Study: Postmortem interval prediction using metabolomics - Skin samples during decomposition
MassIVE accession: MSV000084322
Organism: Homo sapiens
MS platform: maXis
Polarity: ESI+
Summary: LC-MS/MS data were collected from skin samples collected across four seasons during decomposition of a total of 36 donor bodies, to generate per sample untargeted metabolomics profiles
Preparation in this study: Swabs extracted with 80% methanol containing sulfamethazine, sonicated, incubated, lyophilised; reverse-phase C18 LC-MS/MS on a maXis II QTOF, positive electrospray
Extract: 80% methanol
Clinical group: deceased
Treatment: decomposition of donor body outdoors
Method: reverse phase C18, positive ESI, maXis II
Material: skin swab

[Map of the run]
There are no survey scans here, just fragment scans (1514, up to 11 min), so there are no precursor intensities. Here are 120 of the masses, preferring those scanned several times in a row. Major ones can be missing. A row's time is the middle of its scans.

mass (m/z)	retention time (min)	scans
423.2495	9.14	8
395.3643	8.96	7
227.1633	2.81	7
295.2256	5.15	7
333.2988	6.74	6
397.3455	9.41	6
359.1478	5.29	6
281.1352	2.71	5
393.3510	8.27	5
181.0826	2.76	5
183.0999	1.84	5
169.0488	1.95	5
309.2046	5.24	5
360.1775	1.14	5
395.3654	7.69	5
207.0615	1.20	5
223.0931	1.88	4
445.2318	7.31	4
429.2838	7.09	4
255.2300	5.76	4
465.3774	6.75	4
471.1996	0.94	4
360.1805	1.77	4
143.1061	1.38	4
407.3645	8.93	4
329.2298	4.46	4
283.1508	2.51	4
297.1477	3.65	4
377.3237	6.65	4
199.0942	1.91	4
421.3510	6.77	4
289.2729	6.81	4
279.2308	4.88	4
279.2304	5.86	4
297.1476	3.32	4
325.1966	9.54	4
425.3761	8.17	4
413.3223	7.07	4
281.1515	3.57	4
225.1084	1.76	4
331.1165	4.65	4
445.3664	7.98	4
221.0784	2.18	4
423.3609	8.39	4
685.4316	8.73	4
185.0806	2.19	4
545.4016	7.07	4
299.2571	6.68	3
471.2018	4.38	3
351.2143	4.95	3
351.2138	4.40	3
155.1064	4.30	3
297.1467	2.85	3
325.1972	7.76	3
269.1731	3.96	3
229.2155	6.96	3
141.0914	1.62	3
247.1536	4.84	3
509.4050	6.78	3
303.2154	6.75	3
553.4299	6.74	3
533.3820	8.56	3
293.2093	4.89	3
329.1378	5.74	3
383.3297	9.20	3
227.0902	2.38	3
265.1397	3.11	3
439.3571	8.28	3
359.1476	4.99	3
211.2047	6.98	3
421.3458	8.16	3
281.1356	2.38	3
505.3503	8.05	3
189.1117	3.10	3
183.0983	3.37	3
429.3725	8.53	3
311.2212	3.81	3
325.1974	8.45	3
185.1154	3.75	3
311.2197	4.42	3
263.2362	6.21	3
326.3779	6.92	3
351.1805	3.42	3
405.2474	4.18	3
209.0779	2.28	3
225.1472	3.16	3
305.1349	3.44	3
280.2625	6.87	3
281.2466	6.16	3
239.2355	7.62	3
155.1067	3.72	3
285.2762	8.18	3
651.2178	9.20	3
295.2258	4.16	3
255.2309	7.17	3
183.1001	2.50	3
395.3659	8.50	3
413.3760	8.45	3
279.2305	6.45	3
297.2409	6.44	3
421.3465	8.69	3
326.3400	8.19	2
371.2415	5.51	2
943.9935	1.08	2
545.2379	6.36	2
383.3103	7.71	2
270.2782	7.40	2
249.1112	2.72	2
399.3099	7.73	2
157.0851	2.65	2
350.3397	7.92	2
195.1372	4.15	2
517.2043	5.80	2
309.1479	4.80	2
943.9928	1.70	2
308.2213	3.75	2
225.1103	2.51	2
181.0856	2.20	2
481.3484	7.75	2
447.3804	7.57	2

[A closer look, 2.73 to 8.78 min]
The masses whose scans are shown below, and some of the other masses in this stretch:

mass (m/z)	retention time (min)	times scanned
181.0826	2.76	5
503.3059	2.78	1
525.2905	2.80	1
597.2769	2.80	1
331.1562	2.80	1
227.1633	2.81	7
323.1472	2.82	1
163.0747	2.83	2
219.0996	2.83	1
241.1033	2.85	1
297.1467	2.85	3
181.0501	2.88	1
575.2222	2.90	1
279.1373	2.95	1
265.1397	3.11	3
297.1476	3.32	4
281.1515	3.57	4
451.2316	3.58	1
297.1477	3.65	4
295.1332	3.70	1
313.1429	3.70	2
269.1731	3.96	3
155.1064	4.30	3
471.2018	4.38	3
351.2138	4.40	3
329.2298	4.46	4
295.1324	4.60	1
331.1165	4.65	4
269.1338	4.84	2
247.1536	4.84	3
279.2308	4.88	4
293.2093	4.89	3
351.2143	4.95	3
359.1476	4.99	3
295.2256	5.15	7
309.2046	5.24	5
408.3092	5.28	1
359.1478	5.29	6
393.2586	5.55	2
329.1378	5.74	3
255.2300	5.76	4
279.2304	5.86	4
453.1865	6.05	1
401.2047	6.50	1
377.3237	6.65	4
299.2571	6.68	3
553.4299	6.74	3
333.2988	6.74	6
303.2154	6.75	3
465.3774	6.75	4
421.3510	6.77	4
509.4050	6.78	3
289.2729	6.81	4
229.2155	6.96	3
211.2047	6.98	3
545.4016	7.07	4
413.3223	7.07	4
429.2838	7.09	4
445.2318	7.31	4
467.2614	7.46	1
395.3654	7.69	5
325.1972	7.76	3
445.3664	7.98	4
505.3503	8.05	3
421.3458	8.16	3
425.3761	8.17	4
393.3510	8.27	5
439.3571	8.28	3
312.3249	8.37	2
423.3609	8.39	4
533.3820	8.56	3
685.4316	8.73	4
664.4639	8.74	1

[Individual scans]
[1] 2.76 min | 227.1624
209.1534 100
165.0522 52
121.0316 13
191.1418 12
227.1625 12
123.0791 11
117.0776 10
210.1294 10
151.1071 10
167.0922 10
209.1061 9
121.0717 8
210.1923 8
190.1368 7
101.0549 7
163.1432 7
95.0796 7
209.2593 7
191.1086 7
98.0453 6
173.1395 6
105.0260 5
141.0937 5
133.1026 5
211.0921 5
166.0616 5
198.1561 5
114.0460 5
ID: The ion is C13H23O3+. A better scan would help confirm this.
Fragment ions: 227.1625 = C13H23O3+ (precursor) | 209.1534 = C13H21O2+ loss of H2O | 191.1418 = C13H19O+ loss of 2 H2O | 133.1026 = C10H13+ | 123.0791 = C8H11O+ loss of C5H12O2

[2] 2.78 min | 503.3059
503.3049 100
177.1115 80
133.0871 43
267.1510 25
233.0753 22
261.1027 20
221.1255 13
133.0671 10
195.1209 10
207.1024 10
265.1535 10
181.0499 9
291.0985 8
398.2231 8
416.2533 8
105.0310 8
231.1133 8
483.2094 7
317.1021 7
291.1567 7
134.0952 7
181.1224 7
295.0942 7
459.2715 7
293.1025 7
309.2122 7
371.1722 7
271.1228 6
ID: [M+H]+ of C22H46O12, probably undecaethylene glycol, OCCOCCOCCOCCOCCOCCOCCOCCOCCOCCOCCO. Likely class: Organooxygen compounds. A better scan would help confirm this.
Fragment ions: 503.3049 = C22H47O12+ (precursor) | 207.1024 = C12H15O3+ | 195.1209 = C8H19O5+ (piece *OCCOCCOCCOCCO) | 181.1224 = C11H17O2+ | 181.0499 = C9H9O4+ | 177.1115 = C8H17O4+ (piece *CCOCCOCCOCCO) | 133.0871 = C6H13O3+ (piece *CCOCCOCCO)
Possible structures for C22H46O12 [M+H]+ (probability): undecaethylene glycol, OCCOCCOCCOCCOCCOCCOCCOCCOCCOCCOCCO: 0.79 | not listed: 0.21

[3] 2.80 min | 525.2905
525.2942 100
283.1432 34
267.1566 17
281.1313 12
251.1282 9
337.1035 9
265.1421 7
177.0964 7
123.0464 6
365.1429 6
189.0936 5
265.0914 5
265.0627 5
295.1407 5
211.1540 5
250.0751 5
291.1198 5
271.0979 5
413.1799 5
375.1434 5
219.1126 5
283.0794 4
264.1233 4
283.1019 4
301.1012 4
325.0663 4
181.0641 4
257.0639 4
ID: Comes out with scan 2, and the two masses fit one molecule, C22H46O12, as [M+H]+ there and [M+Na]+ here. [M+Na]+ of C22H46O12; best candidate, uncertain: undecaethylene glycol, OCCOCCOCCOCCOCCOCCOCCOCCOCCOCCOCCO. Another ion of the same compound would help confirm this.
Fragment ions: 525.2942 = C22H46NaO12+ (precursor) | 365.1429 = C13H26NaO10+ loss of C9H20O2 | 295.1407 = C12H23O8+ | 283.1019 = C10H19O9+

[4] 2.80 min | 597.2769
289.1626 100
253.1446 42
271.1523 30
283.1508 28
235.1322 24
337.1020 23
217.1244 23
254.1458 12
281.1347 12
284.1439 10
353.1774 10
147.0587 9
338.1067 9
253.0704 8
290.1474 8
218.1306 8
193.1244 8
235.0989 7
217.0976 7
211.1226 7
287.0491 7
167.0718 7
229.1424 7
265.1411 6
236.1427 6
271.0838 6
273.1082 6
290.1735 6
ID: Ion C26H45O15+, likely [M+H]+ of C26H44O15; structure open.
Fragment ions: 353.1774 = C15H29O9+ | 289.1626 = C14H25O6+ | 283.1508 = C22H19+ | 281.1347 = C22H17+ | 271.1523 = C14H23O5+ | 271.0838 = C12H15O7+ | 265.1411 = C15H21O4+ | 253.1446 = C14H21O4+ | 253.0704 = C12H13O6+ | 235.1322 = C14H19O3+ | 235.0989 = C13H15O4+ | 229.1424 = C12H21O4+ | 217.1244 = C14H17O2+ | 193.1244 = C12H17O2+ | 167.0718 = C9H11O3+

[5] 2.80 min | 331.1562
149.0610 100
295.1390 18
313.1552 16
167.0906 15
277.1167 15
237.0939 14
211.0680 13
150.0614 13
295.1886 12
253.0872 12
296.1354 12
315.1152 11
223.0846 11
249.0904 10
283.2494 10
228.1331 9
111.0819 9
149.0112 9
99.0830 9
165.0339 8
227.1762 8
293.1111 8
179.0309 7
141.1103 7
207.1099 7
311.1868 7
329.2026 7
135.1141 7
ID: Ion formula probably C19H23O5+. A better scan would help confirm this.

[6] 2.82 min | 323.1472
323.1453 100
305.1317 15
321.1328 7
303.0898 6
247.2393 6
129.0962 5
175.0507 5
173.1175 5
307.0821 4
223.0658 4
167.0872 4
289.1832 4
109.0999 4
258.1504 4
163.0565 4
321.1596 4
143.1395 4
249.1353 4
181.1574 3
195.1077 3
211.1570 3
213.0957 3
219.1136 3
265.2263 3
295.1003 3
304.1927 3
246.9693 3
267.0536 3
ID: Ion formula probably C15H24NaO6+. The call may need more than this one scan.

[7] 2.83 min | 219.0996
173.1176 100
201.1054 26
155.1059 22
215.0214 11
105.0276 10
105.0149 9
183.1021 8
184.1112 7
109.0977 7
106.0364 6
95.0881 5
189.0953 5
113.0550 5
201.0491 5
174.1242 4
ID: Ion formula probably C13H15O3+. A better scan would help confirm this. Some main peaks are unassigned, so the spectrum may be mixed.

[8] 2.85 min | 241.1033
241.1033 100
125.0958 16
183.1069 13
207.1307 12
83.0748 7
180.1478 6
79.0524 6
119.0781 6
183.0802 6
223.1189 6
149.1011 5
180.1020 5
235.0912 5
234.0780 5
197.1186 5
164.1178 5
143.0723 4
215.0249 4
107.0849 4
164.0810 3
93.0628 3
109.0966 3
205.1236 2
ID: The ion is C10H18NaO5+. Another ion of the same compound would help confirm this.

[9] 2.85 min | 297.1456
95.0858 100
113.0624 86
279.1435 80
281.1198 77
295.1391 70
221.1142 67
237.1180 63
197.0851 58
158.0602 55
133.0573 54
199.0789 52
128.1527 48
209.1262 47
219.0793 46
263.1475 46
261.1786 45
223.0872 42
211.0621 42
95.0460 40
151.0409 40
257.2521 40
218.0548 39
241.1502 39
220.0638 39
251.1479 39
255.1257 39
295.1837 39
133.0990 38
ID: Ion formula probably C19H21O3+. A better scan would help confirm this. Some main peaks are unassigned, so the spectrum may be mixed.

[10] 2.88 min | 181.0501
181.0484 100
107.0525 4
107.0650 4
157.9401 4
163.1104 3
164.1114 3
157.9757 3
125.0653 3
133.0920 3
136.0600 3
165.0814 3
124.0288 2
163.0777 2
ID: Ion formula probably C9H9O4+. A better scan would help confirm this.

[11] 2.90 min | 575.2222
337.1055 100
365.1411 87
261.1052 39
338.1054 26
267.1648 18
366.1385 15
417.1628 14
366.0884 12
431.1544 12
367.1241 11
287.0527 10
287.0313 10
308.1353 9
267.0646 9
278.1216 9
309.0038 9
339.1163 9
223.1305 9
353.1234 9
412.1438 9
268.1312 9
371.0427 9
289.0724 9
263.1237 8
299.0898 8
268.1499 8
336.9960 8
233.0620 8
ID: Ion C31H36NaO9+, likely [M+Na]+ of C31H36O9; structure open. A better scan would help confirm this.
Fragment ions: 371.0427 = C18H11O9+ | 365.1411 = C22H21O5+ | 289.0724 = C15H13O6+ | 263.1237 = C13H20NaO4+

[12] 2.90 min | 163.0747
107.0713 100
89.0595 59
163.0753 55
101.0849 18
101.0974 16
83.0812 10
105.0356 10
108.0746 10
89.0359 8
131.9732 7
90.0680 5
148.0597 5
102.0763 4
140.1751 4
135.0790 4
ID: Ion formula probably C10H11O2+.

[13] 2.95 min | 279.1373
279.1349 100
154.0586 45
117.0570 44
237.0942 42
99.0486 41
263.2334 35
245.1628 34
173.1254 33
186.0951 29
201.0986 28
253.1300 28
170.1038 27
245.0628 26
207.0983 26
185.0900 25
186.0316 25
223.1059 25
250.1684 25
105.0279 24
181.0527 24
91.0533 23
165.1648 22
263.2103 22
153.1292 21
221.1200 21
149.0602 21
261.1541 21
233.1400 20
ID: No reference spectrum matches. No confident formula. Low-mass fragments fit 165.1648 C12H21+, 153.1292 C10H17O+.

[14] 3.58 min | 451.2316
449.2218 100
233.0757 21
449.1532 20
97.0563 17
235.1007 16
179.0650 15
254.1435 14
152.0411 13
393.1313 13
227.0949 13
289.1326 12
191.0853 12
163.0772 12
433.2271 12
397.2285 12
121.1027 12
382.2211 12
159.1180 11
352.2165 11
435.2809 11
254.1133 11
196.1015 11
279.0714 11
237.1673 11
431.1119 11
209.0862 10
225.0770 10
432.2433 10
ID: Ion formula probably C24H35O8+. Another ion of the same compound would help confirm this.

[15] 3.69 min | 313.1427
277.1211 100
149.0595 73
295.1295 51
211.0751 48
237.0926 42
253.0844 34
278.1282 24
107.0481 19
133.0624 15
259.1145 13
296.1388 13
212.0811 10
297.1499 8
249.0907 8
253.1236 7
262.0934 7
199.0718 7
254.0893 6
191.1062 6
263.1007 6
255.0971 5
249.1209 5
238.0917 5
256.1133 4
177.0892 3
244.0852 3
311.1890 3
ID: Ion C19H21O4+, likely [M+H]+ of C19H20O4; structure open.
Fragment ions: 277.1211 = C19H17O2+ loss of 2 H2O | 259.1145 = C19H15O+ loss of 3 H2O | 253.1236 = C17H17O2+ loss of C2H4O2 | 253.0844 = C16H13O3+ loss of C3H8O | 249.0907 = C17H13O2+ | 237.0926 = C16H13O2+ loss of C3H8O2 | 211.0751 = C14H11O2+ loss of C5H10O2 | 191.1062 = C12H15O2+ loss of C7H6O2 | 149.0595 = C9H9O2+ loss of C10H12O2 | 107.0481 = C7H7O+

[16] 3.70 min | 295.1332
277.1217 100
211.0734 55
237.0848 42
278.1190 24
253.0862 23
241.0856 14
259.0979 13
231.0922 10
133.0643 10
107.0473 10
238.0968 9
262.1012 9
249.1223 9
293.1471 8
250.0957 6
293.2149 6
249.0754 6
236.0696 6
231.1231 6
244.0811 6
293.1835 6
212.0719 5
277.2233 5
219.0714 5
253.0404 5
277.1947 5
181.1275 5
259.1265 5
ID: Appears at about the same time as scan 15, and the two masses fit one molecule, C19H20O4, as [M+H]+ there and [M+H-H2O]+ here. The ion is then C19H19O3+.
Fragment ions: 277.1217 = C19H17O2+ loss of H2O | 253.0862 = C16H13O3+ loss of C3H6 | 241.0856 = C15H13O3+ loss of C4H6 | 211.0734 = C14H11O2+ loss of C5H8O | 133.0643 = C9H9O+ loss of C10H10O2

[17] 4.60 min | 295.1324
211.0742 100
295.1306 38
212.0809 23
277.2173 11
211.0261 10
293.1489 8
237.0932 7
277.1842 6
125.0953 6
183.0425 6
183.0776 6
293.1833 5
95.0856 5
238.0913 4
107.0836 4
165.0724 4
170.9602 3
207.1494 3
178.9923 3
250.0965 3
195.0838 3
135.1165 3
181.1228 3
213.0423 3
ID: Ion formula probably C19H19O3+.
Fragment ions: 295.1306 = C19H19O3+ (precursor) | 237.0932 = C16H13O2+ loss of C3H6O | 211.0742 = C14H11O2+ loss of C5H8O | 183.0425 = C12H7O2+ loss of C7H12O | 125.0953 = C8H13O+ loss of C11H6O2 | 95.0856 = C7H11+

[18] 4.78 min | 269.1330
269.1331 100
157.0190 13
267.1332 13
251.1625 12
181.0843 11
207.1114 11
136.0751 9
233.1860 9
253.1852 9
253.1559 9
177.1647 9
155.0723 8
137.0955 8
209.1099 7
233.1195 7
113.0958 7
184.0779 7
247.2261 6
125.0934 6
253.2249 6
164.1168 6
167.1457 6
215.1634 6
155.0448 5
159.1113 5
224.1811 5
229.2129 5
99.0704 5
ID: The ion is C12H22NaO5+. Another ion of the same compound would help confirm this.

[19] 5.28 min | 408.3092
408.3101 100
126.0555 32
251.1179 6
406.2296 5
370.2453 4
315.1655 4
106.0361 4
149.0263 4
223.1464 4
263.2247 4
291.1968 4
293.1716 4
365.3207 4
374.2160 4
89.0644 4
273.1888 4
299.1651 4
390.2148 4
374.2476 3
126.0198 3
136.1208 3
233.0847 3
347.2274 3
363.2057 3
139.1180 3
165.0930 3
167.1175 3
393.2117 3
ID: Ion formula probably C24H42NO4+.

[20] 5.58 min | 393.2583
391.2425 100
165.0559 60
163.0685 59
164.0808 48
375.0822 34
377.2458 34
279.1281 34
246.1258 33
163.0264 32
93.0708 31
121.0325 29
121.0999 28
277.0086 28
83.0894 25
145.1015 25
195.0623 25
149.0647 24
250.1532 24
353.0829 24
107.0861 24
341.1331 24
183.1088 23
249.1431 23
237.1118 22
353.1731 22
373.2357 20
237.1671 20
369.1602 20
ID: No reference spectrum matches. No confident formula. Low-mass fragments fit 107.0861 C8H11+, 93.0708 C7H9+.

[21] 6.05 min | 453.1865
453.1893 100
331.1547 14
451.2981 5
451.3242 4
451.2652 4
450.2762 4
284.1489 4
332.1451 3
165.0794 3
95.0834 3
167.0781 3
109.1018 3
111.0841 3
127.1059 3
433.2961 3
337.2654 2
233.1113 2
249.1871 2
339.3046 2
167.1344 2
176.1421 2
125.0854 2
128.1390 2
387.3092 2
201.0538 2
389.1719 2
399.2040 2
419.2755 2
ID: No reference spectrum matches. No confident formula. Neutral losses: CH2O2 + H2O to 389.1719. Low-mass fragments fit 109.1018 C8H13+.

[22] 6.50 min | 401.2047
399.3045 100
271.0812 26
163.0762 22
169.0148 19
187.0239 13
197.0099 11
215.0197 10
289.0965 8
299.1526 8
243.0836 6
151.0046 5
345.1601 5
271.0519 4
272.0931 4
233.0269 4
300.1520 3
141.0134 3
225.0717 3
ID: Ion formula probably C22H29N2O5+. Another ion of the same compound would help confirm this. Some main peaks are unassigned, so the spectrum may be mixed.

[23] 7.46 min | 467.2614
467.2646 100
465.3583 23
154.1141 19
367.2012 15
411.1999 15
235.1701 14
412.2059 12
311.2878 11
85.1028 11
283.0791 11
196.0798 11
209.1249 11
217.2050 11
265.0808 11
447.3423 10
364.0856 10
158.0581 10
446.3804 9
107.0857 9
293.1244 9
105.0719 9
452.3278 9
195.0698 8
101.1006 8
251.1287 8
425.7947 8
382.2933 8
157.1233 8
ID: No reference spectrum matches. No confident formula. Neutral losses: C4H8 to 411.1999. Low-mass fragments fit 85.1028 C6H13+.

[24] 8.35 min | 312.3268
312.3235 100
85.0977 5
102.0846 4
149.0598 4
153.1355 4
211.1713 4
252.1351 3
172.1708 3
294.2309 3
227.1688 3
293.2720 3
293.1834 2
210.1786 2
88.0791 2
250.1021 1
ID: Ion formula probably C20H42NO+. The call may need more than this one scan.

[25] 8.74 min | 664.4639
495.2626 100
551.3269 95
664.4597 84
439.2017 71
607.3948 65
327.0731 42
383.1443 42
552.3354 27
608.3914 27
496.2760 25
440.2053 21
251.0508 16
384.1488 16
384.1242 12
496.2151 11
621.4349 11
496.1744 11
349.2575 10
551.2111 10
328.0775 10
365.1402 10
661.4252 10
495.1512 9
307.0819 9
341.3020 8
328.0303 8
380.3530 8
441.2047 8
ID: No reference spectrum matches. Ranked ion formulas (unconfirmed): C34H66NO11+ 0.08.

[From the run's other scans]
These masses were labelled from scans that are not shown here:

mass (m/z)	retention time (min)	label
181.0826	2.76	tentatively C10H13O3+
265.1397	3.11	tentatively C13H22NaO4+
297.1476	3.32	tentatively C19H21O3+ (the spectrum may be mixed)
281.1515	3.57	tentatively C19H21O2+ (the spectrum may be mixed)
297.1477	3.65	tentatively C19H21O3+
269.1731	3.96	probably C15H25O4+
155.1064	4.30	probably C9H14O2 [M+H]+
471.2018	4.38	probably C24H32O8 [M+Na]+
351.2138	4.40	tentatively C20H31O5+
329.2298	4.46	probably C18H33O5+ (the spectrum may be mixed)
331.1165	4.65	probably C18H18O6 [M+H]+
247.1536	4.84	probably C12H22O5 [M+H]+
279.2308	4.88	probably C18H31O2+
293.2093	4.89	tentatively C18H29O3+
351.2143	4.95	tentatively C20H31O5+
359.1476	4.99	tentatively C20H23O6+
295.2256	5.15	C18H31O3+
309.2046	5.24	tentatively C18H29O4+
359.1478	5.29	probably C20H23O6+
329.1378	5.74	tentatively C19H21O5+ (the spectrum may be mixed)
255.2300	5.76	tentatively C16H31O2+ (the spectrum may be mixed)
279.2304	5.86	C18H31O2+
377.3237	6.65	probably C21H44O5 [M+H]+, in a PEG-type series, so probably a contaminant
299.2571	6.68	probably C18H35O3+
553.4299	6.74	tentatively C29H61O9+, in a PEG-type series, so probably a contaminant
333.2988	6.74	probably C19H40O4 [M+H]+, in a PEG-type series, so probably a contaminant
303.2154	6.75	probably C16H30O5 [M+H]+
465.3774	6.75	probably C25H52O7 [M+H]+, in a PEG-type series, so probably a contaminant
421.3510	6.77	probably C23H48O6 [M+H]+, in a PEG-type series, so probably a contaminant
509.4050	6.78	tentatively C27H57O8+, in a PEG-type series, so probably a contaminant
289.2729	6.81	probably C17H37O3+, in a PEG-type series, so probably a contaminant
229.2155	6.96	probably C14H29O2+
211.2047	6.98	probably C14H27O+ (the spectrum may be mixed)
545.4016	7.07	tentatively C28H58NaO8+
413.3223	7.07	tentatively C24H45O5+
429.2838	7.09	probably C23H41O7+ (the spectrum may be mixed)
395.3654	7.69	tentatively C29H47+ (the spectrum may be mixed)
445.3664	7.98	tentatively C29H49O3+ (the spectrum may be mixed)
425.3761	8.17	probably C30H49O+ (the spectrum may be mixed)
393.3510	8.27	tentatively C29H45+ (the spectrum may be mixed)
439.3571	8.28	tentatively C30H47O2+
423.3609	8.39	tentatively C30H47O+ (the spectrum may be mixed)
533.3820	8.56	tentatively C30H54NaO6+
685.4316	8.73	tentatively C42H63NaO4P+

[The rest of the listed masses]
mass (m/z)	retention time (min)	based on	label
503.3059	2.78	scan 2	likely undecaethylene glycol, C22H46O12 [M+H]+, usually a lab contaminant
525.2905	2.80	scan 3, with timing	probably [M+Na]+ of the molecule that gives 503.3059 (likely undecaethylene glycol), usually a lab contaminant
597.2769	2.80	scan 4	probably C26H44O15 [M+H]+
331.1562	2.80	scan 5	tentatively C19H23O5+
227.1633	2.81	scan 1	probably C13H23O3+
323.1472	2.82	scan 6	tentatively C15H24NaO6+
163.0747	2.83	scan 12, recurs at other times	tentatively C10H11O2+ (perhaps background, or a peak's tail)
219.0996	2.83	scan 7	tentatively C13H15O3+ (the spectrum may be mixed)
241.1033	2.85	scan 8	probably C10H18NaO5+
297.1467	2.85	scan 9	tentatively C19H21O3+ (the spectrum may be mixed)
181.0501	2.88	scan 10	tentatively C9H9O4+
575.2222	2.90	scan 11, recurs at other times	probably C31H36O9 [M+Na]+ (perhaps background, or a peak's tail)
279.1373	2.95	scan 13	not assigned
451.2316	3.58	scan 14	tentatively C24H35O8+
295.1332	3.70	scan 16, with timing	probably [M+H-H2O]+ of the molecule that gives 313.1429 (C19H20O4)
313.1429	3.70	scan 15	probably C19H20O4 [M+H]+
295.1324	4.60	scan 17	tentatively C19H19O3+
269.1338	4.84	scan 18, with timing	probably [M+Na]+ of the molecule that gives 247.1536 (C12H22O5)
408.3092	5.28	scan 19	tentatively C24H42NO4+
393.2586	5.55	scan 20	not assigned
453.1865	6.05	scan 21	not assigned
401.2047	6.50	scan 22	tentatively C22H29N2O5+ (the spectrum may be mixed)
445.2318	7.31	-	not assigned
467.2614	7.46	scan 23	not assigned
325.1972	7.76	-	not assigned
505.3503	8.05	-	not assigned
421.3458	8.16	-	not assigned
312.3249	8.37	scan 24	tentatively C20H42NO+
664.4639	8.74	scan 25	not assigned

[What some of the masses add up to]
- At 2.78 min, 2 masses probably come from one molecule, likely undecaethylene glycol (C22H46O12), usually a lab contaminant: 503.3059 [M+H]+ and 525.2905 [M+Na]+.
- At 3.70 min, 2 masses probably come from one molecule, C19H20O4: 313.1429 [M+H]+ and 295.1332 [M+H-H2O]+.
- At 4.84 min, 2 masses probably come from one molecule, C12H22O5: 247.1536 [M+H]+ and 269.1338 [M+Na]+.